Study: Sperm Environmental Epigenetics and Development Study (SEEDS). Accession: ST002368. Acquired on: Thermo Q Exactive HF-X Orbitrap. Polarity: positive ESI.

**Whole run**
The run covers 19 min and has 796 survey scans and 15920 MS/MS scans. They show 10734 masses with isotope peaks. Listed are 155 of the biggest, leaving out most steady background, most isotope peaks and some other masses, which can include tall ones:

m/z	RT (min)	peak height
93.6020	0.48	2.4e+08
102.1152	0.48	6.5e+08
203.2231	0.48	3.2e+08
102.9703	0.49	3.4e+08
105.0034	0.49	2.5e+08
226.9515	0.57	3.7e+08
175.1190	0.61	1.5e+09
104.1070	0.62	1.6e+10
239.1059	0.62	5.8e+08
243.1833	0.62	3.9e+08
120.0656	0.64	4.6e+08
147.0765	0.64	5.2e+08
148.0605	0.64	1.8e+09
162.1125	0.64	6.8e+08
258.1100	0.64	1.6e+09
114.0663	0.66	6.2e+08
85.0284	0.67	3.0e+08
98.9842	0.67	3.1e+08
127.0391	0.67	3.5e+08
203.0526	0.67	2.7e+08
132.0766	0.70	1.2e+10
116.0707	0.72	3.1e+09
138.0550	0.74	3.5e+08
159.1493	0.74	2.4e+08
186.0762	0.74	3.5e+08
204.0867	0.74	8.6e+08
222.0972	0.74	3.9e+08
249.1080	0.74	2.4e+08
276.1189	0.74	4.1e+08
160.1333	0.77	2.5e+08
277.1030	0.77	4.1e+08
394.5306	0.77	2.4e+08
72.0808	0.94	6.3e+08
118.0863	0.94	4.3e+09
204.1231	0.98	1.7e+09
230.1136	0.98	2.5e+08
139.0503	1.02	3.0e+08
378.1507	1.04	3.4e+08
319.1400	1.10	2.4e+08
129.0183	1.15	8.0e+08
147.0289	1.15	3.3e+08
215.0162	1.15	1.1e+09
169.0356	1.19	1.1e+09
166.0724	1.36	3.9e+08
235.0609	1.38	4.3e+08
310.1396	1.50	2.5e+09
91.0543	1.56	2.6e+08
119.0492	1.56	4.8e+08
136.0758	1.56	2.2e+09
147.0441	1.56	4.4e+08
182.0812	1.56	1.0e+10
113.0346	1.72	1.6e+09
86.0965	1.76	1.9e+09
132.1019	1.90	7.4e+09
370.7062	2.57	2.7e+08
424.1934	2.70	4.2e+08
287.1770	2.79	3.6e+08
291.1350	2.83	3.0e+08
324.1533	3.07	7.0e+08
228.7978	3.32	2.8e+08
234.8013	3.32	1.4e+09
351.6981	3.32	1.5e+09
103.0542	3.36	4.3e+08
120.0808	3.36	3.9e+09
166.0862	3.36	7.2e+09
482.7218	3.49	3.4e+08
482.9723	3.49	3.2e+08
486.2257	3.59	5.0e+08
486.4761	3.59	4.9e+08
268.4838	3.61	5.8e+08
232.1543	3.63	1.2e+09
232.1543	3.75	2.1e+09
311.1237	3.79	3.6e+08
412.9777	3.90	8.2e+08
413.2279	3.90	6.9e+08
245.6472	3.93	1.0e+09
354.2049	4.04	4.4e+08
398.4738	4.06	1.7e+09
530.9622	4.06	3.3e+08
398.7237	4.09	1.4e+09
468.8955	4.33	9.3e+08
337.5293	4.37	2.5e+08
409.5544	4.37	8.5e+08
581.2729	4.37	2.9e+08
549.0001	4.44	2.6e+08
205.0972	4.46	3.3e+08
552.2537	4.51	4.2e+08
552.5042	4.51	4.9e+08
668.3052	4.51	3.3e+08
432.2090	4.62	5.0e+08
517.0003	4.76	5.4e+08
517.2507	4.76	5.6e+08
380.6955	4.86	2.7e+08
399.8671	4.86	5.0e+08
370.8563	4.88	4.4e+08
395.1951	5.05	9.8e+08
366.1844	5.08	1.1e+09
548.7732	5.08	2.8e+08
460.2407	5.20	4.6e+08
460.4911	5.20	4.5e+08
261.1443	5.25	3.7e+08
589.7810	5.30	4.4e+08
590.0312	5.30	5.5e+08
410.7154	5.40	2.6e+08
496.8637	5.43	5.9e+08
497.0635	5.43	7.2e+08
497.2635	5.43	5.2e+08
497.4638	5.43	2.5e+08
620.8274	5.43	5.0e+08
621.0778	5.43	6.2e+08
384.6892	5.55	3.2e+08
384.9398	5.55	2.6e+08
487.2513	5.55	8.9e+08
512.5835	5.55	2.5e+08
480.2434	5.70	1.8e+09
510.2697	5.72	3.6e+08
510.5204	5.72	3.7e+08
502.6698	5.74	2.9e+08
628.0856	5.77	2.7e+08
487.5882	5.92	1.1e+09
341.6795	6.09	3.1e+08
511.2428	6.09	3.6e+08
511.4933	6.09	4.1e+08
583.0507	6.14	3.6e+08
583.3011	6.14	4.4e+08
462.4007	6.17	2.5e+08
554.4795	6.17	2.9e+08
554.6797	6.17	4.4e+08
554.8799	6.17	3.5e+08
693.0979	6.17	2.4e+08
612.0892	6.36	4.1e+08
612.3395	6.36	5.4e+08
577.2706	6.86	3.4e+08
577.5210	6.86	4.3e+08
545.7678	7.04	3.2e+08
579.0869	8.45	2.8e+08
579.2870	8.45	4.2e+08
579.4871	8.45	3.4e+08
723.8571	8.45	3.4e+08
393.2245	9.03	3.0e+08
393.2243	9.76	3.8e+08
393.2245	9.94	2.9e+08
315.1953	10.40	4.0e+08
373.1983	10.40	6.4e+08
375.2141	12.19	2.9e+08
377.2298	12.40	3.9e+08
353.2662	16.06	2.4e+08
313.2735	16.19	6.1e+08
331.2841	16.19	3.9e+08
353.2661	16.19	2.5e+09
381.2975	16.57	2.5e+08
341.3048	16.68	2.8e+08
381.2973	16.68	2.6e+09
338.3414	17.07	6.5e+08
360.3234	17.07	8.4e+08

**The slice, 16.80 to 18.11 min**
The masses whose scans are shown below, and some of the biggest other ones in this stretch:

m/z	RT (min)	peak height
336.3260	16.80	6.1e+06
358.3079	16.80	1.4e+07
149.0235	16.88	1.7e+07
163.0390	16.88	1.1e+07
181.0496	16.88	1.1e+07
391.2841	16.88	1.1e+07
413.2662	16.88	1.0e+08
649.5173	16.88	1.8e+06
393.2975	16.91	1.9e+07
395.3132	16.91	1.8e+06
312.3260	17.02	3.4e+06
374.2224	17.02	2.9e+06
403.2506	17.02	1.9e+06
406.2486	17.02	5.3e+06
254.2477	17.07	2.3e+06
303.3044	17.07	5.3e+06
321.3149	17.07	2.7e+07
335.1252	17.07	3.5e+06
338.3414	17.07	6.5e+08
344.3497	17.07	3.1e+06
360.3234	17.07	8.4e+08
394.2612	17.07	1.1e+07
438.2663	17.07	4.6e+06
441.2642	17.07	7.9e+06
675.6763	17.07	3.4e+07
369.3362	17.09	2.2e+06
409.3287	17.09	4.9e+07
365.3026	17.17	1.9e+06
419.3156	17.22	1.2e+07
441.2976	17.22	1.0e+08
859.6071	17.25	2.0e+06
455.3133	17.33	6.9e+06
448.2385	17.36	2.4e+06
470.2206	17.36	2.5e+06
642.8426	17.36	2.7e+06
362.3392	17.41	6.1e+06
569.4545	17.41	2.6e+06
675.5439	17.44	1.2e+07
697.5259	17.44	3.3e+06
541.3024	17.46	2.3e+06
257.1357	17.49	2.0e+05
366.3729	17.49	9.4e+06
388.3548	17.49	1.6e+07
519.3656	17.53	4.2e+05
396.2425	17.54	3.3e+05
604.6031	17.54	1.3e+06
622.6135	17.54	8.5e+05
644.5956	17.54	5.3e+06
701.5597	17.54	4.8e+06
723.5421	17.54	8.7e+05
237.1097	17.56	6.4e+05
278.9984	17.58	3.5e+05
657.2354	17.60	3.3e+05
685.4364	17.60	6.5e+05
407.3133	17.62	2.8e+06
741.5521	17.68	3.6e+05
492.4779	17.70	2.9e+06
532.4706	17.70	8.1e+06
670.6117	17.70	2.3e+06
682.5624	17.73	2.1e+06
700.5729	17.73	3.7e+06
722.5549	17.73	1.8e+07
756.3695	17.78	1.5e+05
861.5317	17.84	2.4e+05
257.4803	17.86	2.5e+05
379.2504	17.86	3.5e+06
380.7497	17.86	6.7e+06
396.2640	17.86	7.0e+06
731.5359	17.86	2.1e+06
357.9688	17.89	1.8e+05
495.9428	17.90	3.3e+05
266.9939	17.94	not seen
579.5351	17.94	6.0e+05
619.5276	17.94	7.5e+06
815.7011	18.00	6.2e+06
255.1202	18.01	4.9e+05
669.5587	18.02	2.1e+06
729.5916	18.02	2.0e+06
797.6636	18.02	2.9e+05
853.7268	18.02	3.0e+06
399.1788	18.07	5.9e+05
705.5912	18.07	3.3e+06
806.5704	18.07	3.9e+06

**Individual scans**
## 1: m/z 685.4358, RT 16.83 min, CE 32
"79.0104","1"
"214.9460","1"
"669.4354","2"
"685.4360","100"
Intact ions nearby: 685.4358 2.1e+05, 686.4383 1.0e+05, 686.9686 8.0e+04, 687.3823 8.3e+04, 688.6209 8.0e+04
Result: Composition C42H63NaO4P+; not identified further. This ion alone may not settle the call.

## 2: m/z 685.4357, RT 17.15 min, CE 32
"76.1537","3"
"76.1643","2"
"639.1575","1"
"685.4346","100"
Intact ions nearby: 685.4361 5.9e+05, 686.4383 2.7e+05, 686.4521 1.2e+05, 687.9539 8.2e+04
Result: Composition C42H63NaO4P+; not identified further. This ion alone may not settle the call.

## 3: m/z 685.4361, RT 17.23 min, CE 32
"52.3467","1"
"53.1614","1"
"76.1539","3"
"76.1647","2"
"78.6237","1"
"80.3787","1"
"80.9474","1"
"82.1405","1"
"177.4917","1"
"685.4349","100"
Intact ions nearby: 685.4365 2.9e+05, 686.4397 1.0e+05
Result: Composition C42H63NaO4P+; not identified further. This ion alone may not settle the call.

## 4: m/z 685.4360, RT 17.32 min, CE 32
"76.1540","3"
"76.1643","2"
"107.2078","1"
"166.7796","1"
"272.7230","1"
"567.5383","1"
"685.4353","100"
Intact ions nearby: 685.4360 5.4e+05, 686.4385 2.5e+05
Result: Composition C42H63NaO4P+; not identified further. This ion alone may not settle the call.

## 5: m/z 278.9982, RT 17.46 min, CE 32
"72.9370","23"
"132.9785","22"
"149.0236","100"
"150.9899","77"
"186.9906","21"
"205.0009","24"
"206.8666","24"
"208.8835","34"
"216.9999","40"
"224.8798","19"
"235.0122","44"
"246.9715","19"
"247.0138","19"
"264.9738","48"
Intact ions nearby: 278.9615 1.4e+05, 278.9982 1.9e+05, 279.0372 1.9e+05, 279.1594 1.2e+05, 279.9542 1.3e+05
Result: Likely inorganic or metal-containing ion. The spectrum may be mixed.

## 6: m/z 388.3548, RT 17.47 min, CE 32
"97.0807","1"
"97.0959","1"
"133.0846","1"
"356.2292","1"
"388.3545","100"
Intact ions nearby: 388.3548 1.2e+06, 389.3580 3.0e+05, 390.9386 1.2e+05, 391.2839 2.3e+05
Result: Composition C24H47NNaO+; not identified further. This ion alone may not settle the call.

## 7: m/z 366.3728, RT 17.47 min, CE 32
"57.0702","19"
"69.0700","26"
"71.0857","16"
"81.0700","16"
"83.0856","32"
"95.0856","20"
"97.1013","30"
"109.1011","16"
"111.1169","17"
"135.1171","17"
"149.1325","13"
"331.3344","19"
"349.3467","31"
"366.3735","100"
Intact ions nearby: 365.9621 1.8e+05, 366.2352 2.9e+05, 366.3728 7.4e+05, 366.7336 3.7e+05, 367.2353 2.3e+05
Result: Likely formula C24H47NO ([M+H]+, ion C24H48NO+). Class: Fatty Acyls. The spectrum may be mixed.
Annotated peaks:
57.0702: C4H9+
69.0700: C5H9+
71.0857: C5H11+
81.0700: C6H9+
83.0856: C6H11+
95.0856: C7H11+
97.1013: C7H13+
109.1011: C8H13+
111.1169: C8H15+
135.1171: C10H15+
149.1325: C11H17+
349.3467: C24H45O+ loss of NH3
366.3735: precursor

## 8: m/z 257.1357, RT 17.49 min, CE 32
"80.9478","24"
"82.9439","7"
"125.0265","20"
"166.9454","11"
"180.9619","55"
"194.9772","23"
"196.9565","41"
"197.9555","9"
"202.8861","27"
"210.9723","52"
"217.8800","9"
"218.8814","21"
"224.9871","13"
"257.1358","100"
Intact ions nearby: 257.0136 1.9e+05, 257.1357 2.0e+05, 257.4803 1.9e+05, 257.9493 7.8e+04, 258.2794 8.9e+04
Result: Likely inorganic or metal-containing ion. The spectrum may be mixed.

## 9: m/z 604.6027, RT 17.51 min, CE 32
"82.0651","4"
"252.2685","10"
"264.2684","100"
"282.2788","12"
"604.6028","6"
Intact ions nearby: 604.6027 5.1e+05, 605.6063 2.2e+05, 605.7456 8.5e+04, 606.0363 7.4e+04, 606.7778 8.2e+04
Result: Fragments are those of a ceramide. Mass fits Cer 18:1;O2/22:0, C40H79NO3, as [M+H-H2O]+.
Annotated peaks:
82.0651: C5H8N+
252.2685: C17H34N+
264.2684: C18H34N+
282.2788: C18H36NO+
604.6028: precursor

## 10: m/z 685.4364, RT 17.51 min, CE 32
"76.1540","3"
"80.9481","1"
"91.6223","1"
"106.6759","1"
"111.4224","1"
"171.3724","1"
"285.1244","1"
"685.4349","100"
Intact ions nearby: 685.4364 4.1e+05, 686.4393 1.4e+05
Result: Composition C42H63NaO4P+; not identified further. This ion alone may not settle the call.

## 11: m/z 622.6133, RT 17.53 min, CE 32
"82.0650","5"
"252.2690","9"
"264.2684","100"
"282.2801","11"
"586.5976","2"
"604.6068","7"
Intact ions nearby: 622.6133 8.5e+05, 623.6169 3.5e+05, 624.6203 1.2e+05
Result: Elutes with scan 9, and together they fit one molecule, C40H79NO3, as [M+H-H2O]+ there and [M+H]+ here. The fragments point to ceramide: Cer 18:1;O2/22:0, C40H79NO3, [M+H]+. Double-bond positions are not determined.
Annotated peaks:
82.0650: C5H8N+
252.2690: C17H34N+
264.2684: C18H34N+
282.2801: C18H36NO+

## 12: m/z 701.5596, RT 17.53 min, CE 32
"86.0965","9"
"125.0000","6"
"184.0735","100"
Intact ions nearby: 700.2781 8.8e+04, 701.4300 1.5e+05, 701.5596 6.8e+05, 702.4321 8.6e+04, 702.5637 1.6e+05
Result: Fragments are those of a sphingomyelin. Mass fits SM 34:2;O2, C39H77N2O6P, as [M+H]+.
Annotated peaks:
86.0965: C5H12N+
125.0000: C2H6O4P+
184.0735: C5H15NO4P+

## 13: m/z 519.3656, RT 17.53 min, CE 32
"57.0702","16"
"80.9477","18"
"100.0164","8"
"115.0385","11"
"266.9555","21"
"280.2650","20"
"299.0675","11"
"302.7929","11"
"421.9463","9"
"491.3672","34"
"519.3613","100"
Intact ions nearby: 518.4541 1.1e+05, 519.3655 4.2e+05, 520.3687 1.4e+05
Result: Low-mass fragments fit 115.0385 C5H7O3+, 57.0702 C4H9+. No formula scored well. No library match.

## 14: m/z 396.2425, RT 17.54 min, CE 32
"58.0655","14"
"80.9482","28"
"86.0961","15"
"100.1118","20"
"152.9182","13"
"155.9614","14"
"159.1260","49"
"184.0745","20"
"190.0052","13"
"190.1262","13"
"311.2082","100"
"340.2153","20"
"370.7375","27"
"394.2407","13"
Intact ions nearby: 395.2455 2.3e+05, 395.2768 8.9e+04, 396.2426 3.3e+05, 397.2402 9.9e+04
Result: Low-mass fragments fit 100.1118 C6H14N+, 86.0961 C5H12N+, 58.0655 C3H8N+. No formula scored well. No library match.

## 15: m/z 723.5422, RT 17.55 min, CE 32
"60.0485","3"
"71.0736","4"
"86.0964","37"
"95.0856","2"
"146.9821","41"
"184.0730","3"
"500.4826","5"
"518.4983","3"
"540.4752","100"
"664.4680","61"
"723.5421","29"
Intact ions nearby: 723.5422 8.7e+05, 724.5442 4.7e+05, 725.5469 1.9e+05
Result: Appears at about the same time as scan 12, and the two masses fit one molecule, C39H77N2O6P, as [M+H]+ there and [M+Na]+ here. [M+Na]+ of SM 34:2;O2, C39H77N2O6P.
Annotated peaks:
86.0964: C5H12N+
146.9821: C2H5NaO4P+
500.4826: C34H62NO+
540.4752: C34H63NNaO2+
664.4680: C36H68NNaO6P+ loss of C3H9N
723.5421: precursor

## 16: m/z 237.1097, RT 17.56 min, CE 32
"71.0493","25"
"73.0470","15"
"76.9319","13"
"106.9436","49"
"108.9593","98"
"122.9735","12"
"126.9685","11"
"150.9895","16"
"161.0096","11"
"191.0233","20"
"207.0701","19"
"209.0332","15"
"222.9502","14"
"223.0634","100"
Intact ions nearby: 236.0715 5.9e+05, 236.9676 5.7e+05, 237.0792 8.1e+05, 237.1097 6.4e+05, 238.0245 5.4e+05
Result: Likely siloxane background ion. A better scan would help confirm this. The spectrum may be mixed.

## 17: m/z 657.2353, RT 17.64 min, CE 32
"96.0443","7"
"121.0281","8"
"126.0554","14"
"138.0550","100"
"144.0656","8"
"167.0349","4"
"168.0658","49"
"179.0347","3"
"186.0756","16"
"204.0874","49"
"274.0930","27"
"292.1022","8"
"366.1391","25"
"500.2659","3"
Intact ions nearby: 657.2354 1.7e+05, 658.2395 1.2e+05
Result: 6'-SLN, C25H42N2O19, [M+H-H2O]+, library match (level 2). SMILES CC(=O)NC1C(O)OC(CO)C(OC2OC(COC3(C(=O)O)CC(O)C(NC(C)=O)C(C(O)C(O)CO)O3)C(O)C(O)C2O)C1O Stereochemistry is not determined. (Organooxygen compounds).
Annotated peaks:
96.0443: C5H6NO+
121.0281: C7H5O2+
126.0554: C6H8NO2+
138.0550: C7H8NO2+
144.0656: C6H10NO3+
167.0349: C8H7O4+
168.0658: C8H10NO3+
179.0347: C9H7O4+
186.0756: C8H12NO4+
204.0874: C8H14NO5+
274.0930: C11H16NO7+
292.1022: C11H18NO8+
366.1391: C14H24NO10+

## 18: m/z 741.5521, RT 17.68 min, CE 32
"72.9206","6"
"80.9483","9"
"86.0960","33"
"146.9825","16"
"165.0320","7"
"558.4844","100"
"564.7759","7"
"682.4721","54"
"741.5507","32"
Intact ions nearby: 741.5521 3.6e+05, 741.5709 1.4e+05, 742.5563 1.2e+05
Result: Likely formula C39H79N2O7P ([M+Na]+, ion C39H79N2NaO7P+). Class: Sphingolipids.
Annotated peaks:
86.0960: C5H12N+
146.9825: C2H5NaO4P+
558.4844: C34H65NNaO3+
741.5507: precursor

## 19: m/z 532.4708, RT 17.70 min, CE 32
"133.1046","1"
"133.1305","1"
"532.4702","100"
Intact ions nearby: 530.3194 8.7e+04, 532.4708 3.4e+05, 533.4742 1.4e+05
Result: Composition C32H63NNaO3+; not identified further. This ion alone may not settle the call.

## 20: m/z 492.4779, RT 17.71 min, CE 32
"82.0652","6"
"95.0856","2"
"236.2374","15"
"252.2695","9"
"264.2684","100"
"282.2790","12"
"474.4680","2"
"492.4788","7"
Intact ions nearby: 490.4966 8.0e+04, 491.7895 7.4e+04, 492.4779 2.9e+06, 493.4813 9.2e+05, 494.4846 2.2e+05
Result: Lipid: Cer 18:1;O2/14:0 (C32H63NO3, [M+H-H2O]+).
Annotated peaks:
82.0652: C5H8N+
236.2374: C16H30N+
252.2695: C17H34N+
264.2684: C18H34N+
282.2790: C18H36NO+
492.4788: precursor

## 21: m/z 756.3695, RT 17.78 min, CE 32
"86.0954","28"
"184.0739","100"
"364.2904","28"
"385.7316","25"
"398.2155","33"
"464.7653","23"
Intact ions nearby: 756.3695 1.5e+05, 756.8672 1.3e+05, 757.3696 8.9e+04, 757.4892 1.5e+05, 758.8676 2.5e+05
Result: Tentative formulas, best first: C30H64NO16P2+, score 0.74. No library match.

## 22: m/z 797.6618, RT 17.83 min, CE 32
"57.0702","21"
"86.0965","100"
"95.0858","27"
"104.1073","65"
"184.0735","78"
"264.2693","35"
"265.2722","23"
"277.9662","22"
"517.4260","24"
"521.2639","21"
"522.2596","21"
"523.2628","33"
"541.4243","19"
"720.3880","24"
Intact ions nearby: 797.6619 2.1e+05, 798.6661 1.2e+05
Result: Low-mass fragments fit 104.1073 C5H14NO+, 95.0858 C7H11+, 86.0965 C5H12N+, 57.0702 C4H9+. No formula scored well. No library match.

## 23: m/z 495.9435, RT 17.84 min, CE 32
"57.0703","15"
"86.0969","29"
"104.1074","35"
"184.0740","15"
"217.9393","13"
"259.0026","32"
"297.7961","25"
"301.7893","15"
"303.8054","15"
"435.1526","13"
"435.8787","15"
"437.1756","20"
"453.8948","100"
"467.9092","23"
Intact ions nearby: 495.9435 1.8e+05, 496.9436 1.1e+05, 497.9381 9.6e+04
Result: Likely inorganic or metal-containing ion. A better scan would help confirm this.

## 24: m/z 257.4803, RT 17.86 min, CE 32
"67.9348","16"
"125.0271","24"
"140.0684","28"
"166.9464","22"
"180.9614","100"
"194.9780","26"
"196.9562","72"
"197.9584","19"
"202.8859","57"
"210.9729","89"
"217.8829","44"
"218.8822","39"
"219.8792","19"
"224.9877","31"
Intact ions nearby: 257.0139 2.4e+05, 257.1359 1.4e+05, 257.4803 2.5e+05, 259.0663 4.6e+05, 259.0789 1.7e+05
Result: Likely inorganic or metal-containing ion. The spectrum may be mixed.

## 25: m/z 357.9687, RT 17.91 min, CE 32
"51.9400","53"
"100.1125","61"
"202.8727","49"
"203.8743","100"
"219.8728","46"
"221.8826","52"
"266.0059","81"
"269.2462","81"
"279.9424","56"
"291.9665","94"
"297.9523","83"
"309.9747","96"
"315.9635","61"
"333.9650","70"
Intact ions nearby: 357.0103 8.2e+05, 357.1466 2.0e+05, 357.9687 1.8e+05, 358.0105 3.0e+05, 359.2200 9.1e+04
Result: Likely inorganic or metal-containing ion. The spectrum may be mixed.

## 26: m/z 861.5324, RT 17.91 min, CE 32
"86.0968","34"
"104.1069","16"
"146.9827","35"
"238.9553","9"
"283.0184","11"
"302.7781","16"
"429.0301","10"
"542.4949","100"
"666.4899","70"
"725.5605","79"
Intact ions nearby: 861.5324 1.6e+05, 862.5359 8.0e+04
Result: Low-mass fragments fit 104.1069 C5H14NO+, 86.0968 C5H12N+. No formula scored well. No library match.

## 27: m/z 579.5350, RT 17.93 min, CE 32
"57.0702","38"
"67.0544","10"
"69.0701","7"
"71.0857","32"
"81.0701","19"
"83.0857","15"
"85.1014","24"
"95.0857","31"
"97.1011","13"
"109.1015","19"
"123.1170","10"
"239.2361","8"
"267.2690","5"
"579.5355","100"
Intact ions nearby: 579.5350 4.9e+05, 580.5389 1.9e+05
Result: Likely formula C37H72O5 ([M+H-H2O]+, ion C37H71O4+). Class: Glycerolipids.
Annotated peaks:
57.0702: C4H9+
67.0544: C5H7+
69.0701: C5H9+
71.0857: C5H11+
81.0701: C6H9+
83.0857: C6H11+
85.1014: C6H13+
95.0857: C7H11+
97.1011: C7H13+
109.1015: C8H13+
123.1170: C9H15+
267.2690: C18H35O+
579.5355: precursor

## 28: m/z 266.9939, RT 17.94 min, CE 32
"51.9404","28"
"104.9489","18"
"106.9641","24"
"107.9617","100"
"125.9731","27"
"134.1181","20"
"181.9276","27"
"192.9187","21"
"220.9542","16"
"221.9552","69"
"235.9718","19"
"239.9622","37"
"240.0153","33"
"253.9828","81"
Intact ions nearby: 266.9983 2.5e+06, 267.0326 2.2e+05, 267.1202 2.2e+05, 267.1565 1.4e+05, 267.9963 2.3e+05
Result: Likely inorganic or metal-containing ion.

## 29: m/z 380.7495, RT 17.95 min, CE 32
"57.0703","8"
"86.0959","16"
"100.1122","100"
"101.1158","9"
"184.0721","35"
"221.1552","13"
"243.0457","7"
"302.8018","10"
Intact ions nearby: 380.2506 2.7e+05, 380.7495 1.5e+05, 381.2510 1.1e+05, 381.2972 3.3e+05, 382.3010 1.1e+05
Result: Low-mass fragments fit 100.1122 C6H14N+, 86.0959 C5H12N+, 57.0703 C4H9+. No formula scored well. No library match. The spectrum may be mixed.

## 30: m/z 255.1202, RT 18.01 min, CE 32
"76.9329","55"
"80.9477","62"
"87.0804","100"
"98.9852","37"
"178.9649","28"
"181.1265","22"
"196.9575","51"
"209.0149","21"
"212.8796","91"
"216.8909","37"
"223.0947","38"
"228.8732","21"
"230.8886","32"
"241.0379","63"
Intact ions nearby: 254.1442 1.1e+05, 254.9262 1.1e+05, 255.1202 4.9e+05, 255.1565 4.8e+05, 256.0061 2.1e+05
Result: Losses from the precursor: CH4O to 223.0947. Low-mass fragments fit 87.0804 C5H11O+. No formula scored well. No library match. The spectrum may be mixed.

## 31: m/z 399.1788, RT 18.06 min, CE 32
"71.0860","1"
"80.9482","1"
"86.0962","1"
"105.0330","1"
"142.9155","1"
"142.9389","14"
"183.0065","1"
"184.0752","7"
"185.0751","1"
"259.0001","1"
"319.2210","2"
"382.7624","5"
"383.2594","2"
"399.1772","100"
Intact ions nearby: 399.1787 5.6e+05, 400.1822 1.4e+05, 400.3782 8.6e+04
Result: Low-mass fragments fit 86.0962 C5H12N+, 71.0860 C5H11+. No formula scored well. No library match.

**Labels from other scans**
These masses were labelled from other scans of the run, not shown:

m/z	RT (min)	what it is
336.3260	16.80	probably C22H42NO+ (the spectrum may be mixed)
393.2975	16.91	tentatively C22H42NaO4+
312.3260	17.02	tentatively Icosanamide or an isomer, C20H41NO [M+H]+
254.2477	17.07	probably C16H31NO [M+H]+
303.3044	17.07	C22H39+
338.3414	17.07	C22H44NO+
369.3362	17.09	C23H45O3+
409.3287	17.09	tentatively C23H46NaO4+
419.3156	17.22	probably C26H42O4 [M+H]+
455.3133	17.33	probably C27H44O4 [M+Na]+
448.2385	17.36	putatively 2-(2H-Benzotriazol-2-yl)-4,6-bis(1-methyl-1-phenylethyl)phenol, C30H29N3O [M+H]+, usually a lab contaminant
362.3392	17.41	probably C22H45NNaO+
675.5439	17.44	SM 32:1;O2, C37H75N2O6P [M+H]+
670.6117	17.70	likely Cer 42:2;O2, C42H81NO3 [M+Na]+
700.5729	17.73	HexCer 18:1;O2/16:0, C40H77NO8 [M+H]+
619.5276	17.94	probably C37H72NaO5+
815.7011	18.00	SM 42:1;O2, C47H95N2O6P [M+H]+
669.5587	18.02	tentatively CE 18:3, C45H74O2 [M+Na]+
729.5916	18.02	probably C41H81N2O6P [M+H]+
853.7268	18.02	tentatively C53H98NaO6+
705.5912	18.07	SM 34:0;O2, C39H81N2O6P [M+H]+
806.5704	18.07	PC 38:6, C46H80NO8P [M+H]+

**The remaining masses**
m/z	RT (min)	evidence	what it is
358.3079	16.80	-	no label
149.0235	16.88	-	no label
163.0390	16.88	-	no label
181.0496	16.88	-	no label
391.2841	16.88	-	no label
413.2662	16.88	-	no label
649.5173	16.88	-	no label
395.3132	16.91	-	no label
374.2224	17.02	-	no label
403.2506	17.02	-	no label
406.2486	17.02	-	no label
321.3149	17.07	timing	probably [M+H-NH3]+ of the molecule that gives 338.3414 (C22H43NO)
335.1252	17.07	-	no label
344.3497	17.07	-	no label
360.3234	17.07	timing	probably [M+Na]+ of the molecule that gives 338.3414 (C22H43NO)
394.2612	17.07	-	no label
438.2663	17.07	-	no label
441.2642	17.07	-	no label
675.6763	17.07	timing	probably [2M+H]+ of the molecule that gives 338.3414 (C22H43NO)
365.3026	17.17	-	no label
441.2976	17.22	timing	probably [M+Na]+ of the molecule that gives 419.3156 (C26H42O4)
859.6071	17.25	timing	probably [2M+Na]+ of the molecule that gives 419.3156 (C26H42O4)
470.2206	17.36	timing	probably [M+Na]+ of the molecule that gives 448.2385 (C30H29N3O), usually a lab contaminant
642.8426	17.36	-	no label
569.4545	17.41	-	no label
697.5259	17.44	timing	probably [M+Na]+ of the molecule that gives 675.5439 (SM 32:1;O2)
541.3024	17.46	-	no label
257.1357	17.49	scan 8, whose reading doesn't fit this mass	no label
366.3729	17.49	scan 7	probably C24H47NO [M+H]+ (the spectrum may be mixed)
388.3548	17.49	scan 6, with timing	probably [M+Na]+ of the molecule that gives 366.3729 (C24H47NO)
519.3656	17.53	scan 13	no label
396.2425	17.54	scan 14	no label
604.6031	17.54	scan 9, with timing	probably [M+H-H2O]+ of the molecule that gives 622.6135 (Cer 18:1;O2/22:0)
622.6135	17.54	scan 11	Cer 18:1;O2/22:0, C40H79NO3 [M+H]+
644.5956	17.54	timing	probably [M+Na]+ of the molecule that gives 622.6135 (Cer 18:1;O2/22:0)
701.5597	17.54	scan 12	SM 34:2;O2, C39H77N2O6P [M+H]+
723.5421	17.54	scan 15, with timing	probably [M+Na]+ of the molecule that gives 701.5597 (SM 34:2;O2)
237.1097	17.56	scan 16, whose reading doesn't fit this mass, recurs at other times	no label (perhaps background, or a peak's tail)
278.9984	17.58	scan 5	probably an inorganic or metal-containing ion
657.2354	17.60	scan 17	putatively 6'-SLN or an isomer, C25H42N2O19 [M+H-H2O]+
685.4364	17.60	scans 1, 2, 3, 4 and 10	probably C42H63NaO4P+
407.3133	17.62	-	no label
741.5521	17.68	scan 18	probably C39H79N2O7P [M+Na]+
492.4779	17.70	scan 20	Cer 18:1;O2/14:0, C32H63NO3 [M+H-H2O]+
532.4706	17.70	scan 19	probably C32H63NNaO3+
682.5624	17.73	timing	probably [M+H-H2O]+ of the molecule that gives 700.5729 (HexCer 18:1;O2/16:0)
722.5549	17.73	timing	probably [M+Na]+ of the molecule that gives 700.5729 (HexCer 18:1;O2/16:0)
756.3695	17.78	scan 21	no label
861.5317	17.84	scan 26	no label
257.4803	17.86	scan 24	probably an inorganic or metal-containing ion
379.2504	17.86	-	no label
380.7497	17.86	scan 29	no label
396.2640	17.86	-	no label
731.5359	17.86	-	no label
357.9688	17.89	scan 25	probably an inorganic or metal-containing ion
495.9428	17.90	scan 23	probably an inorganic or metal-containing ion
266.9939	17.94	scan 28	probably an inorganic or metal-containing ion (not in the survey scan, so doubtful)
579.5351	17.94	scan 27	probably C37H72O5 [M+H-H2O]+
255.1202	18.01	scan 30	no label
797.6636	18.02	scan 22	no label
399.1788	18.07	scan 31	no label

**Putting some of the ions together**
- At 17.07 min, 4 masses probably come from one molecule, C22H43NO: 338.3414 [M+H]+, 360.3234 [M+Na]+, 675.6763 [2M+H]+ and 321.3149 [M+H-NH3]+.
- At 17.22 min, 3 masses probably come from one molecule, C26H42O4: 419.3156 [M+H]+, 441.2976 [M+Na]+ and 859.6071 [2M+Na]+.
- At 17.36 min, 2 masses probably come from one molecule, putatively 2-(2H-Benzotriazol-2-yl)-4,6-bis(1-methyl-1-phenylethyl)phenol (C30H29N3O), usually a lab contaminant: 448.2385 [M+H]+ and 470.2206 [M+Na]+.
- At 17.44 min, 2 masses probably come from one molecule, SM 32:1;O2 (C37H75N2O6P): 675.5439 [M+H]+ and 697.5259 [M+Na]+.
- At 17.49 min, 2 masses probably come from one molecule, C24H47NO: 366.3729 [M+H]+ and 388.3548 [M+Na]+.
- At 17.54 min, 2 masses probably come from one molecule, SM 34:2;O2 (C39H77N2O6P): 701.5597 [M+H]+ and 723.5421 [M+Na]+.
- At 17.54 min, 3 masses probably come from one molecule, Cer 18:1;O2/22:0 (C40H79NO3): 622.6135 [M+H]+, 644.5956 [M+Na]+ and 604.6031 [M+H-H2O]+.
- At 17.73 min, 3 masses probably come from one molecule, HexCer 18:1;O2/16:0 (C40H77NO8): 700.5729 [M+H]+, 722.5549 [M+Na]+ and 682.5624 [M+H-H2O]+.